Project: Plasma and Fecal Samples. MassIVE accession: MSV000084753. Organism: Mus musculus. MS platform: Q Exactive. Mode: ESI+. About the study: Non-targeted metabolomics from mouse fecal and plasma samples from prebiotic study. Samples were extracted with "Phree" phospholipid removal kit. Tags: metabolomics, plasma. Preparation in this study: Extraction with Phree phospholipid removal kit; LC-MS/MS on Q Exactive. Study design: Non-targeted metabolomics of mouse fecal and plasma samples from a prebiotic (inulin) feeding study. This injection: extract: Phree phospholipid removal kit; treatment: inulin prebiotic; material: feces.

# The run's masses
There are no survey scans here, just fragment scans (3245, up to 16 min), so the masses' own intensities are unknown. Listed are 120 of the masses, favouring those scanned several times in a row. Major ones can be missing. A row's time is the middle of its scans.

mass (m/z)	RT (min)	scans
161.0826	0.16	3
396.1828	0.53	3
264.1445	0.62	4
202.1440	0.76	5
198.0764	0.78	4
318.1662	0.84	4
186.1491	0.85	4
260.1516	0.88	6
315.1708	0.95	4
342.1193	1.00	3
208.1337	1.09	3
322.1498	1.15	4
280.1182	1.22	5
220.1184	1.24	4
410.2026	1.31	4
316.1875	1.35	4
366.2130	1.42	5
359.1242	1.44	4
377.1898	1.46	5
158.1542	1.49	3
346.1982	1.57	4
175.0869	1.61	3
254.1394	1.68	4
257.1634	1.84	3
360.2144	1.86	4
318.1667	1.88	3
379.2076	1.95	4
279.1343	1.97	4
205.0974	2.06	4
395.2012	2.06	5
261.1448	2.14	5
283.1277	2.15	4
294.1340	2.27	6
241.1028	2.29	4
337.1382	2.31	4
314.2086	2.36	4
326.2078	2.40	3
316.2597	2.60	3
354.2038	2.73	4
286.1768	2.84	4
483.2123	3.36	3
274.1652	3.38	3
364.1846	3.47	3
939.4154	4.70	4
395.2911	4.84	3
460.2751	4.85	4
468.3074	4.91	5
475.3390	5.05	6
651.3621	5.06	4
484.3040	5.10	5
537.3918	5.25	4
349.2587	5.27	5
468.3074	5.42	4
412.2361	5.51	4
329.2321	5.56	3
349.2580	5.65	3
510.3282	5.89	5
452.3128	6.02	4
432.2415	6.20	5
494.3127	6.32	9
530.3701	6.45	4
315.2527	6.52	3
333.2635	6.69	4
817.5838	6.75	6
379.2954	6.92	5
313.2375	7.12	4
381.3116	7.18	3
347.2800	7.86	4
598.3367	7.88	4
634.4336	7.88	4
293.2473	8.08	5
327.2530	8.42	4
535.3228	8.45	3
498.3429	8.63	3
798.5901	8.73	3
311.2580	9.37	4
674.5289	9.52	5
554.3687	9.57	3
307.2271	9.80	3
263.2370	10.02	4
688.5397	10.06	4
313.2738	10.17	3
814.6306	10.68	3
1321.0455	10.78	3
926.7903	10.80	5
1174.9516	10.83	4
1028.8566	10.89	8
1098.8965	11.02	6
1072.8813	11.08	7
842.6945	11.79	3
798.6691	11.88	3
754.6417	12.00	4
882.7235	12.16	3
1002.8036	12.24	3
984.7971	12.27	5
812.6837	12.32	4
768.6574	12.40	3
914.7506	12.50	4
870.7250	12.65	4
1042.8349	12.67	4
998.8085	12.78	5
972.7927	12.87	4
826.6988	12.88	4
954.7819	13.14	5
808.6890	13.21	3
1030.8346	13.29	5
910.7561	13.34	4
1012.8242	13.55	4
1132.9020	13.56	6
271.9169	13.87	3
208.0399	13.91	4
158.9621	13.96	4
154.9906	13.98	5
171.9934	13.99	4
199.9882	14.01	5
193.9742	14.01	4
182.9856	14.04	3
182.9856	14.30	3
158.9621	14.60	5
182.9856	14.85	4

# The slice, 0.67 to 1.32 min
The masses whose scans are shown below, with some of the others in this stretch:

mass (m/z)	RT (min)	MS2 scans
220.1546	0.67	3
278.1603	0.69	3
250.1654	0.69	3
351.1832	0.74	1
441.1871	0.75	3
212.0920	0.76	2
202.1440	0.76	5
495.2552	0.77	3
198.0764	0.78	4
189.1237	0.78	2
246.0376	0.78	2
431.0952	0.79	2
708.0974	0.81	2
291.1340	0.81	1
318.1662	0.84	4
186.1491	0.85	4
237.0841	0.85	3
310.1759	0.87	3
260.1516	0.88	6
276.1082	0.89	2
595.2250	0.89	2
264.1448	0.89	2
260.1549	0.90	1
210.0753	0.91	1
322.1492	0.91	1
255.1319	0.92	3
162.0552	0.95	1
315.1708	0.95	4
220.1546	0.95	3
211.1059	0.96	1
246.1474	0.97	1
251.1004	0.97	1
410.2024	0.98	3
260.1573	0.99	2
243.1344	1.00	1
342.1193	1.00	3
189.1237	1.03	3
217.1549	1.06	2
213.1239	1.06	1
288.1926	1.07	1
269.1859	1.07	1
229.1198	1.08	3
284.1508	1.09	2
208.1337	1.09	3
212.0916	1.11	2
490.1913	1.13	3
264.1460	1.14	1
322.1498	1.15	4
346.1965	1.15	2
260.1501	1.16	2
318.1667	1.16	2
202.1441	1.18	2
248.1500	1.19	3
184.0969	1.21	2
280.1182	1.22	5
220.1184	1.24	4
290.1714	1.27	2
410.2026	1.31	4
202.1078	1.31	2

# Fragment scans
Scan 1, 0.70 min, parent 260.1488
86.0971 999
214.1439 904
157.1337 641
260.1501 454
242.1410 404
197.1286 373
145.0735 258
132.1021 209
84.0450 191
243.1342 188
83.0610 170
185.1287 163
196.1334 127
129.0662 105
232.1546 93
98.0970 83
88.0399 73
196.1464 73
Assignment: Tentative composition C12H22NO5+. (p = 0.74).
Peak assignments: m/z 260.1501 C12H22NO5+ (precursor); m/z 232.1546 C11H22NO4+; m/z 214.1439 C11H20NO3+; m/z 196.1334 C11H18NO2+; m/z 132.1021 C6H14NO2+; m/z 98.0970 C6H12N+; m/z 88.0399 C3H6NO2+; m/z 86.0971 C5H12N+; m/z 84.0450 C4H6NO+

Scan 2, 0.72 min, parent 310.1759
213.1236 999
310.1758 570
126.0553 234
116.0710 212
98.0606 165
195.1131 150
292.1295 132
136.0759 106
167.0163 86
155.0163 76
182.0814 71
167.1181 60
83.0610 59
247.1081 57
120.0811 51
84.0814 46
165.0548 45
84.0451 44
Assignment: [M+H]+ of C15H23N3O4; probably Pro-Pro-Pro, O=C(O)C1CCCN1C(=O)C1CCCN1C(=O)C1CCCN1 or a near isomer. (p = 0.76). Likely class: Polypeptides.
Peak assignments: m/z 310.1758 C15H24N3O4+ (precursor); m/z 247.1081 C13H15N2O3+; m/z 213.1236 C10H17N2O3+; m/z 195.1131 C10H15N2O2+; m/z 182.0814 C9H12NO3+; m/z 167.1181 C9H15N2O+; m/z 165.0548 C9H9O3+; m/z 136.0759 C8H10NO+; m/z 126.0553 C6H8NO2+; m/z 120.0811 C8H10N+; m/z 116.0710 C5H10NO2+; m/z 98.0606 C5H8NO+; m/z 84.0814 C5H10N+; m/z 84.0451 C4H6NO+; m/z 83.0610 C4H7N2+

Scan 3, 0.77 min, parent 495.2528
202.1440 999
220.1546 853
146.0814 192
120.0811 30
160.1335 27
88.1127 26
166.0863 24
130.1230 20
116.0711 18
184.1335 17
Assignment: Tentative formulas, best first: C25H39N2O6S+ 0.64. Assuming C25H39N2O6S+: assigned ions: 220.1546 C10H22NO4+, 202.1440 C10H20NO3+, 146.0814 C6H12NO3+. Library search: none.

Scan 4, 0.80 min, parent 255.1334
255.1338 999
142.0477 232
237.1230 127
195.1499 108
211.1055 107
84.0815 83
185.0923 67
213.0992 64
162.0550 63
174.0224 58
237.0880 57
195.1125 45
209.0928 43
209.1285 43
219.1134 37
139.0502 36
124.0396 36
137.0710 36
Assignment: Mass differences fit H2O to 237.1230, CH2O2 to 209.1285, C2H6O to 209.0928, C2H4O2 to 195.1125. By mass alone: 139.0502 C6H7N2O2+, 124.0396 C6H6NO2+, 84.0815 C5H10N+. Often a marker: 84.0815 (lysine or pipecolate immonium); isomers are possible. No confident formula. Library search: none.

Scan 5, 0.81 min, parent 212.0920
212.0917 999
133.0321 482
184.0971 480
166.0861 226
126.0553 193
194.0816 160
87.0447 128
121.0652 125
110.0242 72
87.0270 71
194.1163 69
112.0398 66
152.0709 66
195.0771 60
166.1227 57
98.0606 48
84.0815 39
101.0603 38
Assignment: Ion C10H14NO4+, likely [M+H]+ of C10H13NO4; structure open. (p = 0.89).
Peak assignments: m/z 212.0917 C10H14NO4+ (precursor); m/z 194.0816 C10H12NO3+; m/z 184.0971 C9H14NO3+; m/z 166.0861 C9H12NO2+; m/z 152.0709 C8H10NO2+; m/z 126.0553 C6H8NO2+; m/z 121.0652 C8H9O+; m/z 112.0398 C5H6NO2+; m/z 110.0242 C5H4NO2+; m/z 101.0603 C5H9O2+; m/z 98.0606 C5H8NO+; m/z 87.0447 C4H7O2+; m/z 84.0815 C5H10N+

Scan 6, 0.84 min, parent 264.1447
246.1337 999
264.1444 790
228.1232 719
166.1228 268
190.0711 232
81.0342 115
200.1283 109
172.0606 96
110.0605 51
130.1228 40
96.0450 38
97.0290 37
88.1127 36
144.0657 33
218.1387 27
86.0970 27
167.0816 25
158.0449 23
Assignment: [M+H]+ of C11H21NO6; a weak lead is 3,4,5,6-tetrahydroxy-N-(3-methylbutyl)oxane-2-carboxamide, CC(C)CCNC(=O)C1OC(O)C(O)C(O)C1O or something close to it. (p = 0.58). Likely class: Organooxygen compounds.
Peak assignments: m/z 264.1444 C11H22NO6+ (precursor); m/z 246.1337 C11H20NO5+; m/z 228.1232 C11H18NO4+; m/z 200.1283 C10H18NO3+; m/z 190.0711 C7H12NO5+; m/z 166.1228 C10H16NO+; m/z 130.1228 C7H16NO+; m/z 110.0605 C6H8NO+; m/z 81.0342 C5H5O+

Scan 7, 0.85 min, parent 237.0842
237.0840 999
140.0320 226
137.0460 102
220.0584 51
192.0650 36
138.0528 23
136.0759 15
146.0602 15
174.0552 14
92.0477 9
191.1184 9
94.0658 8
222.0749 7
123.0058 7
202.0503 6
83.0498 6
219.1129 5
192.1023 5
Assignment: Tentative composition C9H14N2NaO4+. (p = 0.59).
Chance of each structure for C9H14N2O4 [M+Na]+: NC(=O)CCC(=O)N1CCCC1C(=O)O (in silico) 0.12; other 0.88
Peak assignments: m/z 237.0840 C9H14N2NaO4+ (precursor); m/z 220.0584 C9H11NNaO4+; m/z 146.0602 C9H8NO+; m/z 140.0320 C4H7NNaO3+; m/z 138.0528 C5H9NNaO2+; m/z 136.0759 C8H10NO+; m/z 92.0477 C4H7NNa+

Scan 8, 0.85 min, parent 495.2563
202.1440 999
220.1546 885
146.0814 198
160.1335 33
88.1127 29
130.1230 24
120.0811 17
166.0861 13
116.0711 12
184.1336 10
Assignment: By mass alone: 146.0814 C6H12NO3+. Tentative formulas, best first: C21H39N2O11+ 0.28; C22H43N2O6S2+ 0.08. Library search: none.

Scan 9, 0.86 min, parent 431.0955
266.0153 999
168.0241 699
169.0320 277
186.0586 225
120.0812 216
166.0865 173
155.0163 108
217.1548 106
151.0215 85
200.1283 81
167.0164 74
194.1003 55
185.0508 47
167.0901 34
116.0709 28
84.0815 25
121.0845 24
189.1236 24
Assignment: By mass alone: 120.0812 C8H10N+. Often a marker: 120.0812 (phenylalanine immonium); isomers are possible. No confident formula. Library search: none.

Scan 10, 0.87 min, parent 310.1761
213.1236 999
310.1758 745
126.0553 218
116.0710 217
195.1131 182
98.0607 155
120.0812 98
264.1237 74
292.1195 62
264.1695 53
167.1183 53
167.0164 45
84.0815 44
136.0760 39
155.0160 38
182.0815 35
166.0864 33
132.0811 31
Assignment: [M+H]+ of C15H23N3O4; probably Pro-Pro-Pro, O=C(O)C1CCCN1C(=O)C1CCCN1C(=O)C1CCCN1 or a near isomer. (p = 0.75). Likely class: Polypeptides.
Peak assignments: m/z 310.1758 C15H24N3O4+ (precursor); m/z 264.1237 C14H18NO4+; m/z 213.1236 C10H17N2O3+; m/z 195.1131 C10H15N2O2+; m/z 167.1183 C9H15N2O+; m/z 126.0553 C6H8NO2+; m/z 120.0812 C8H10N+; m/z 116.0710 C5H10NO2+; m/z 98.0607 C5H8NO+; m/z 84.0815 C5H10N+

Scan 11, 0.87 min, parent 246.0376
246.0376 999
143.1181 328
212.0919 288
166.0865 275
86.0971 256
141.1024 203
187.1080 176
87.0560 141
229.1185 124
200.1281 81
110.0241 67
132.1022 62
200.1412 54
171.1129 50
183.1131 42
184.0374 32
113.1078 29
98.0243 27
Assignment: Composition C10H9NNaO5+; not identified further. This ion alone may not settle the call. Much of the strong signal is not assigned to this ion.

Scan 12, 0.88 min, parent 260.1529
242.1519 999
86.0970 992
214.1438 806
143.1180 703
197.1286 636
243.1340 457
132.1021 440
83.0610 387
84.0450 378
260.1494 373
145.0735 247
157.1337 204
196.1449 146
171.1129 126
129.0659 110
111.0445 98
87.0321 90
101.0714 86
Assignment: By mass alone: 101.0714 C4H9N2O+, 86.0970 C5H12N+, 84.0450 C4H6NO+, 83.0610 C4H7N2+. Often a marker: 86.0970 (leucine or isoleucine immonium), 84.0450 (glutamate or glutamine fragment); isomers are possible. No confident formula. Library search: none.

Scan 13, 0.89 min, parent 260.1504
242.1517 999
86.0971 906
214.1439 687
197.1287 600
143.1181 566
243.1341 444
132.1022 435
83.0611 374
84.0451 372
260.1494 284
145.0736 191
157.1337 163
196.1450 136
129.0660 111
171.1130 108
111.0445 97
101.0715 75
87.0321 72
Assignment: Ion C12H22NO5+, likely [M+H]+ of C12H21NO5; structure open. Much of the strong signal is not assigned to this ion.

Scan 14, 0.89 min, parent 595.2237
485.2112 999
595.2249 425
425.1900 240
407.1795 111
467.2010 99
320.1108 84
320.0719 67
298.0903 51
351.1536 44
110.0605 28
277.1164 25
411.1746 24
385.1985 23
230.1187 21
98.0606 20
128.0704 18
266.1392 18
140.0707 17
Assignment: C32H33F2N2O7+ fits the precursor's mass; [M+H]+ of C32H32F2N2O7. Structure not assigned.
Peak assignments: m/z 595.2249 C32H33F2N2O7+ (precursor); m/z 320.1108 C17H16F2NO3+; m/z 298.0903 C14H14F2NO4+

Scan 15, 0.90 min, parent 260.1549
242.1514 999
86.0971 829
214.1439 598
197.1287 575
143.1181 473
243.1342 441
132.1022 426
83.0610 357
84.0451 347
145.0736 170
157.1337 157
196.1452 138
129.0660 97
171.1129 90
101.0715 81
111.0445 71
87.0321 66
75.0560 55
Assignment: By mass alone: 143.1181 C7H15N2O+, 101.0715 C4H9N2O+, 86.0971 C5H12N+, 84.0451 C4H6NO+, 83.0610 C4H7N2+, 75.0560 C2H7N2O+. Often a marker: 86.0971 (leucine or isoleucine immonium), 84.0451 (glutamate or glutamine fragment); isomers are possible. No confident formula. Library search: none.

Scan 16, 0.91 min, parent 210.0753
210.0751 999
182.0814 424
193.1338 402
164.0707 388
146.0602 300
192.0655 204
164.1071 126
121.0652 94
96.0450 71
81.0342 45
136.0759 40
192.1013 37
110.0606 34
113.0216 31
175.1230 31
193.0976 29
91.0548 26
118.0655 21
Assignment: Ion C10H12NO4+, likely [M+H]+ of C10H11NO4; structure open. (p = 0.71).
Peak assignments: m/z 210.0751 C10H12NO4+ (precursor); m/z 192.0655 C10H10NO3+; m/z 182.0814 C9H12NO3+; m/z 164.0707 C9H10NO2+; m/z 146.0602 C9H8NO+; m/z 136.0759 C8H10NO+; m/z 121.0652 C8H9O+; m/z 118.0655 C8H8N+; m/z 110.0606 C6H8NO+; m/z 96.0450 C5H6NO+; m/z 91.0548 C7H7+; m/z 81.0342 C5H5O+

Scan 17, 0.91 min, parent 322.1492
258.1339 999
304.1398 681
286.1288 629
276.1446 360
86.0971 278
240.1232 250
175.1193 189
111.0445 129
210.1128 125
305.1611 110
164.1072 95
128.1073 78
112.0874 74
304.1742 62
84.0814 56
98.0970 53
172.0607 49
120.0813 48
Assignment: Ion C13H24NO8+, likely [M+H]+ of C13H23NO8; structure open. (p = 0.98). Likely class: Carboxylic acids and derivatives.
Peak assignments: m/z 304.1398 C13H22NO7+; m/z 286.1288 C13H20NO6+; m/z 276.1446 C12H22NO6+; m/z 258.1339 C12H20NO5+; m/z 240.1232 C12H18NO4+; m/z 210.1128 C11H16NO3+; m/z 172.0607 C7H10NO4+; m/z 164.1072 C10H14NO+; m/z 128.1073 C7H14NO+; m/z 120.0813 C8H10N+; m/z 111.0445 C6H7O2+; m/z 98.0970 C6H12N+; m/z 86.0971 C5H12N+; m/z 84.0814 C5H10N+

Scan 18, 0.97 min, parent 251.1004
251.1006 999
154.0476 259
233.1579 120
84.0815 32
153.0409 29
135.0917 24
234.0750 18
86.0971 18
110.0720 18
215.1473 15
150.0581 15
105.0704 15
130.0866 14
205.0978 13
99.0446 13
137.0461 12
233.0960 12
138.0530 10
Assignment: Composition C10H16N2NaO4+; not identified further. This ion alone may not settle the call. (p = 0.93).
Peak assignments: m/z 251.1006 C10H16N2NaO4+ (precursor); m/z 234.0750 C10H13NNaO4+; m/z 154.0476 C5H9NNaO3+; m/z 135.0917 C8H11N2+; m/z 130.0866 C6H12NO2+; m/z 105.0704 C8H9+; m/z 99.0446 C5H7O2+; m/z 86.0971 C5H12N+; m/z 84.0815 C5H10N+

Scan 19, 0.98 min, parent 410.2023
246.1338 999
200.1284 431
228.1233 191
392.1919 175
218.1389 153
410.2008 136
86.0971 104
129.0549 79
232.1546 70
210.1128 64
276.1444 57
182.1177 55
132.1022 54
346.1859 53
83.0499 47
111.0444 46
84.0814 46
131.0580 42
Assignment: Composition C17H32NO10+; not identified further. (p = 0.99).
Peak assignments: m/z 410.2008 C17H32NO10+ (precursor); m/z 392.1919 C17H30NO9+; m/z 346.1859 C16H28NO7+; m/z 276.1444 C12H22NO6+; m/z 246.1338 C11H20NO5+; m/z 232.1546 C11H22NO4+; m/z 228.1233 C11H18NO4+; m/z 218.1389 C10H20NO4+; m/z 210.1128 C11H16NO3+; m/z 200.1284 C10H18NO3+; m/z 182.1177 C10H16NO2+; m/z 132.1022 C6H14NO2+; m/z 129.0549 C6H9O3+; m/z 111.0444 C6H7O2+; m/z 86.0971 C5H12N+; m/z 84.0814 C5H10N+; m/z 83.0499 C5H7O+

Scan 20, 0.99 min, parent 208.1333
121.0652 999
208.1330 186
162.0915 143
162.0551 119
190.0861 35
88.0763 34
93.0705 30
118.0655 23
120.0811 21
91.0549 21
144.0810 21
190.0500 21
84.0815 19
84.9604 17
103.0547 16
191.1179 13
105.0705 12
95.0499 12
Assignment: Composition C12H18NO2+; not identified further. (p = 1.00).
Peak assignments: m/z 208.1330 C12H18NO2+ (precursor); m/z 162.0915 C10H12NO+; m/z 121.0652 C8H9O+

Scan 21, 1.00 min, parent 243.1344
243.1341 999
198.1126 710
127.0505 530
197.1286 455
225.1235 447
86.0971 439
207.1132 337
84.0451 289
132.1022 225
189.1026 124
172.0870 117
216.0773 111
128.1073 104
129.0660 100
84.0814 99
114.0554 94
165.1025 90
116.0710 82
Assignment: Ion C11H19N2O4+, likely [M+H]+ of C11H18N2O4; structure open. This scan alone may not settle the call. (p = 0.74).
Chance of each structure for C11H18N2O4 [M+H]+: 3-(5-butan-2-yl-3,6-dioxopiperazin-2-yl)propanoic acid, CCC(C)C1NC(=O)C(CCC(=O)O)NC1=O 0.06; PyroglutamylIsoleucine, CCC(C)C(NC(=O)C1CCC(=O)N1)C(=O)O 0.05; Pyroglutamylleucine, CC(C)CC(NC(=O)C1CCC(=O)N1)C(=O)O 0.04; other 0.85
Peak assignments: m/z 243.1341 C11H19N2O4+ (precursor); m/z 225.1235 C11H17N2O3+; m/z 207.1132 C11H15N2O2+; m/z 198.1126 C10H16NO3+; m/z 197.1286 C10H17N2O2+; m/z 189.1026 C11H13N2O+; m/z 165.1025 C9H13N2O+; m/z 132.1022 C6H14NO2+; m/z 129.0660 C5H9N2O2+; m/z 128.1073 C7H14NO+; m/z 127.0505 C5H7N2O2+; m/z 116.0710 C5H10NO2+; m/z 114.0554 C5H8NO2+; m/z 86.0971 C5H12N+; m/z 84.0814 C5H10N+; m/z 84.0451 C4H6NO+

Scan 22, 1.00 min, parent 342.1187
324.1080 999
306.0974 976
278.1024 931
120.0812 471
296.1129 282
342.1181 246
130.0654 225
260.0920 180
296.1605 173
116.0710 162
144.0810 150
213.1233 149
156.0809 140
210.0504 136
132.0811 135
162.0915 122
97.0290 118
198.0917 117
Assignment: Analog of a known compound (O=CC(NC(Cc1ccccc1)C(=O)O)C(O)C(O)C(O)CO); mass difference +13.9793, +O -H2. Formula C15H19NO8, [M+H]+. The scaffold is a hypothesis.
Peak assignments: m/z 342.1181 C15H20NO8+ (precursor); m/z 324.1080 C15H18NO7+; m/z 306.0974 C15H16NO6+; m/z 296.1129 C14H18NO6+; m/z 278.1024 C14H16NO5+; m/z 260.0920 C14H14NO4+; m/z 198.0917 C13H12NO+; m/z 162.0915 C10H12NO+; m/z 156.0809 C11H10N+; m/z 144.0810 C10H10N+; m/z 132.0811 C9H10N+; m/z 130.0654 C9H8N+; m/z 120.0812 C8H10N+; m/z 97.0290 C5H5O2+

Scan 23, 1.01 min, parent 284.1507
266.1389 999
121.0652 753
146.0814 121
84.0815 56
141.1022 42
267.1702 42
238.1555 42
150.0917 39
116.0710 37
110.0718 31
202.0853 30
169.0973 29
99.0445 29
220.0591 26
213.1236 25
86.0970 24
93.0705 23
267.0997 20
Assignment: Ion C14H22NO5+, likely [M+H]+ of C14H21NO5; structure open. (p = 0.87).
Peak assignments: m/z 266.1389 C14H20NO4+; m/z 146.0814 C6H12NO3+; m/z 121.0652 C8H9O+; m/z 84.0815 C5H10N+

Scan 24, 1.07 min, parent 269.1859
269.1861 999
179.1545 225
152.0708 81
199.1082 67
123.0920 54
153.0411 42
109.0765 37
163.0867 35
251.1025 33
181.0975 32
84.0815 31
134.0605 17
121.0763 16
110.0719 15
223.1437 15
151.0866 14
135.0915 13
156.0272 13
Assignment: Formula C14H24N2O3 ([M+H]+), rings plus double bonds: 4. No structure assigned.
Peak assignments: m/z 269.1861 C14H25N2O3+ (precursor); m/z 223.1437 C12H19N2O2+; m/z 199.1082 C9H15N2O3+; m/z 181.0975 C9H13N2O2+; m/z 179.1545 C11H19N2+; m/z 152.0708 C8H10NO2+; m/z 151.0866 C8H11N2O+; m/z 135.0915 C8H11N2+; m/z 134.0605 C8H8NO+; m/z 123.0920 C7H11N2+; m/z 121.0763 C7H9N2+; m/z 109.0765 C6H9N2+; m/z 84.0815 C5H10N+

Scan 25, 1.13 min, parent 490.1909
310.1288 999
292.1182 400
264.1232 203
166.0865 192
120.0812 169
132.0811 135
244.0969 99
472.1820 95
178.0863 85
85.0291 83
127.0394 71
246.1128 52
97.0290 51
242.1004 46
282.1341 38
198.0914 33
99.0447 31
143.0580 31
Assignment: Ion C21H32NO12+, likely [M+H]+ of C21H31NO12; structure open. (p = 0.97). Likely class: Carboxylic acids and derivatives.
Chance of each structure for C21H31NO12 [M+H]+: O=C(O)C(Cc1ccccc1)NCC1(O)OCC(O)C(OC2OC(CO)C(O)C(O)C2O)C1O 0.24; O=C(O)C(Cc1ccccc1)NCC1(O)OC(CO)C(OC2OC(CO)C(O)C(O)C2O)C1O (in silico) 0.06; other 0.70
Peak assignments: m/z 472.1820 C21H30NO11+; m/z 310.1288 C15H20NO6+; m/z 292.1182 C15H18NO5+; m/z 264.1232 C14H18NO4+; m/z 246.1128 C14H16NO3+; m/z 244.0969 C14H14NO3+; m/z 178.0863 C10H12NO2+; m/z 166.0865 C9H12NO2+; m/z 132.0811 C9H10N+; m/z 127.0394 C6H7O3+; m/z 120.0812 C8H10N+; m/z 97.0290 C5H5O2+; m/z 85.0291 C4H5O2+

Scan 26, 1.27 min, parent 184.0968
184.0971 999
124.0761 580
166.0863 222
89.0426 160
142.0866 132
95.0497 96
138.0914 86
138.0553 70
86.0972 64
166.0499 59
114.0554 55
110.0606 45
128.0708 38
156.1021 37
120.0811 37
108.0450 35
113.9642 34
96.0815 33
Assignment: Composition C9H14NO3+; not identified further. (p = 0.99).
Peak assignments: m/z 184.0971 C9H14NO3+ (precursor); m/z 166.0863 C9H12NO2+; m/z 156.1021 C8H14NO2+; m/z 142.0866 C7H12NO2+; m/z 138.0914 C8H12NO+; m/z 138.0553 C7H8NO2+; m/z 128.0708 C6H10NO2+; m/z 124.0761 C7H10NO+; m/z 120.0811 C8H10N+; m/z 114.0554 C5H8NO2+; m/z 110.0606 C6H8NO+; m/z 108.0450 C6H6NO+; m/z 96.0815 C6H10N+; m/z 95.0497 C6H7O+; m/z 86.0972 C5H12N+

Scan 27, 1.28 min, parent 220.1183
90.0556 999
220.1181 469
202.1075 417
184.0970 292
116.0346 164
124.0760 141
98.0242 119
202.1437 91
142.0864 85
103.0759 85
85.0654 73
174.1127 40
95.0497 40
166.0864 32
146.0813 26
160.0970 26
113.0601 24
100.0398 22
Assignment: pantothenic acid, C9H17NO5, [M+H]+, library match (level 2). SMILES O=C(NCCC(=O)O)C(O)C(C)(C)CO. Compound class: Organic oxygen compounds / Organooxygen compounds.
Peak assignments: m/z 220.1181 C9H18NO5+ (precursor); m/z 202.1075 C9H16NO4+; m/z 184.0970 C9H14NO3+; m/z 174.1127 C8H16NO3+; m/z 166.0864 C9H12NO2+; m/z 160.0970 C7H14NO3+; m/z 142.0864 C7H12NO2+; m/z 124.0760 C7H10NO+; m/z 116.0346 C4H6NO3+; m/z 113.0601 C6H9O2+; m/z 103.0759 C5H11O2+; m/z 100.0398 C4H6NO2+; m/z 98.0242 C4H4NO2+; m/z 95.0497 C6H7O+; m/z 90.0556 C3H8NO2+; m/z 85.0654 C5H9O+

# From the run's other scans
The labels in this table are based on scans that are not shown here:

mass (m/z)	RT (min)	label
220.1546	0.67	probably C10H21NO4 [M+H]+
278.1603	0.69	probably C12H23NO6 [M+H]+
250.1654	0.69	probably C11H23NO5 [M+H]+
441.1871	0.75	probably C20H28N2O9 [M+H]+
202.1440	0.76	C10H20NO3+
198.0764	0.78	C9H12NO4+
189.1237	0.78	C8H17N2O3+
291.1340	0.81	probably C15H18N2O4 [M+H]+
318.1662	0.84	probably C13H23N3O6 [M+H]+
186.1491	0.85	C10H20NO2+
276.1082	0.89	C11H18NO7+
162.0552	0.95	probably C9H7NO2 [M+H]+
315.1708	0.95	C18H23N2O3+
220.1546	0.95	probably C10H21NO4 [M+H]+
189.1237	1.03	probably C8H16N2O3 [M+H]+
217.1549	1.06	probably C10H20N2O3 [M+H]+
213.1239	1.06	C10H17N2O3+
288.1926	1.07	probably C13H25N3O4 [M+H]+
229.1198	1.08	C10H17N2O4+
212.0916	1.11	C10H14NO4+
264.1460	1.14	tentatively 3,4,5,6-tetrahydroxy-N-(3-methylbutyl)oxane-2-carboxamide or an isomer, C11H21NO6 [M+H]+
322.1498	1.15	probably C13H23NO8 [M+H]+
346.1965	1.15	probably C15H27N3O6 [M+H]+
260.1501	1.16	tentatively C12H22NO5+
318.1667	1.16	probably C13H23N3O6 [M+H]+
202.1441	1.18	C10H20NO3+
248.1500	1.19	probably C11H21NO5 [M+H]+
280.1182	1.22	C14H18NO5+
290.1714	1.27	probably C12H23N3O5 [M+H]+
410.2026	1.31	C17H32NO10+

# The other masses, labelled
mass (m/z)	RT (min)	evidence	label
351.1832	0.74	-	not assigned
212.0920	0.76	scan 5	probably C10H13NO4 [M+H]+
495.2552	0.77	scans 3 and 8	not assigned
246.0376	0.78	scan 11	probably C10H9NNaO5+ (the spectrum may be mixed)
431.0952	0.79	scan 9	not assigned
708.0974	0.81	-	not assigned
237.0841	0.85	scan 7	tentatively C9H14N2NaO4+
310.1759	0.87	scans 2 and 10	likely Pro-Pro-Pro or an isomer, C15H23N3O4 [M+H]+
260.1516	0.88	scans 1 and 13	probably C12H21NO5 [M+H]+ (the spectrum may be mixed)
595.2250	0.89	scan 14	probably C32H32F2N2O7 [M+H]+
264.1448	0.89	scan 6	tentatively 3,4,5,6-tetrahydroxy-N-(3-methylbutyl)oxane-2-carboxamide or an isomer, C11H21NO6 [M+H]+
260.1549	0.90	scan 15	not assigned
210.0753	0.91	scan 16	probably C10H11NO4 [M+H]+
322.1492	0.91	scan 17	probably C13H23NO8 [M+H]+
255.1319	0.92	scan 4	not assigned
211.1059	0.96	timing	probably [M+Na]+ of the molecule that gives 189.1237 (C8H16N2O3)
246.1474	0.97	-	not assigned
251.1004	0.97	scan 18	probably C10H16N2NaO4+
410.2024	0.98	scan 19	C17H32NO10+
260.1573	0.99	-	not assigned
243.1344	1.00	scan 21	probably C11H18N2O4 [M+H]+
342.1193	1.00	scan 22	probably C15H19NO8 [M+H]+
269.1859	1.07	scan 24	probably C14H24N2O3 [M+H]+
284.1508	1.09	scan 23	probably C14H21NO5 [M+H]+
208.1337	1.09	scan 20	C12H18NO2+
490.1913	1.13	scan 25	probably C21H31NO12 [M+H]+
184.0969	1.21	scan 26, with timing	probably [M+H-2H2O]+ of the molecule that gives 220.1184 (putatively pantothenic acid)
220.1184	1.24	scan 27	putatively pantothenic acid, C9H17NO5 [M+H]+
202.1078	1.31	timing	probably [M+H-H2O]+ of the molecule that gives 220.1184 (putatively pantothenic acid)

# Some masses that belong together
- At 1.03 min, 2 masses probably come from one molecule, C8H16N2O3: 189.1237 [M+H]+ and 211.1059 [M+Na]+.
- At 1.24 min, 3 masses probably come from one molecule, putatively pantothenic acid (C9H17NO5): 220.1184 [M+H]+, 202.1078 [M+H-H2O]+ and 184.0969 [M+H-2H2O]+.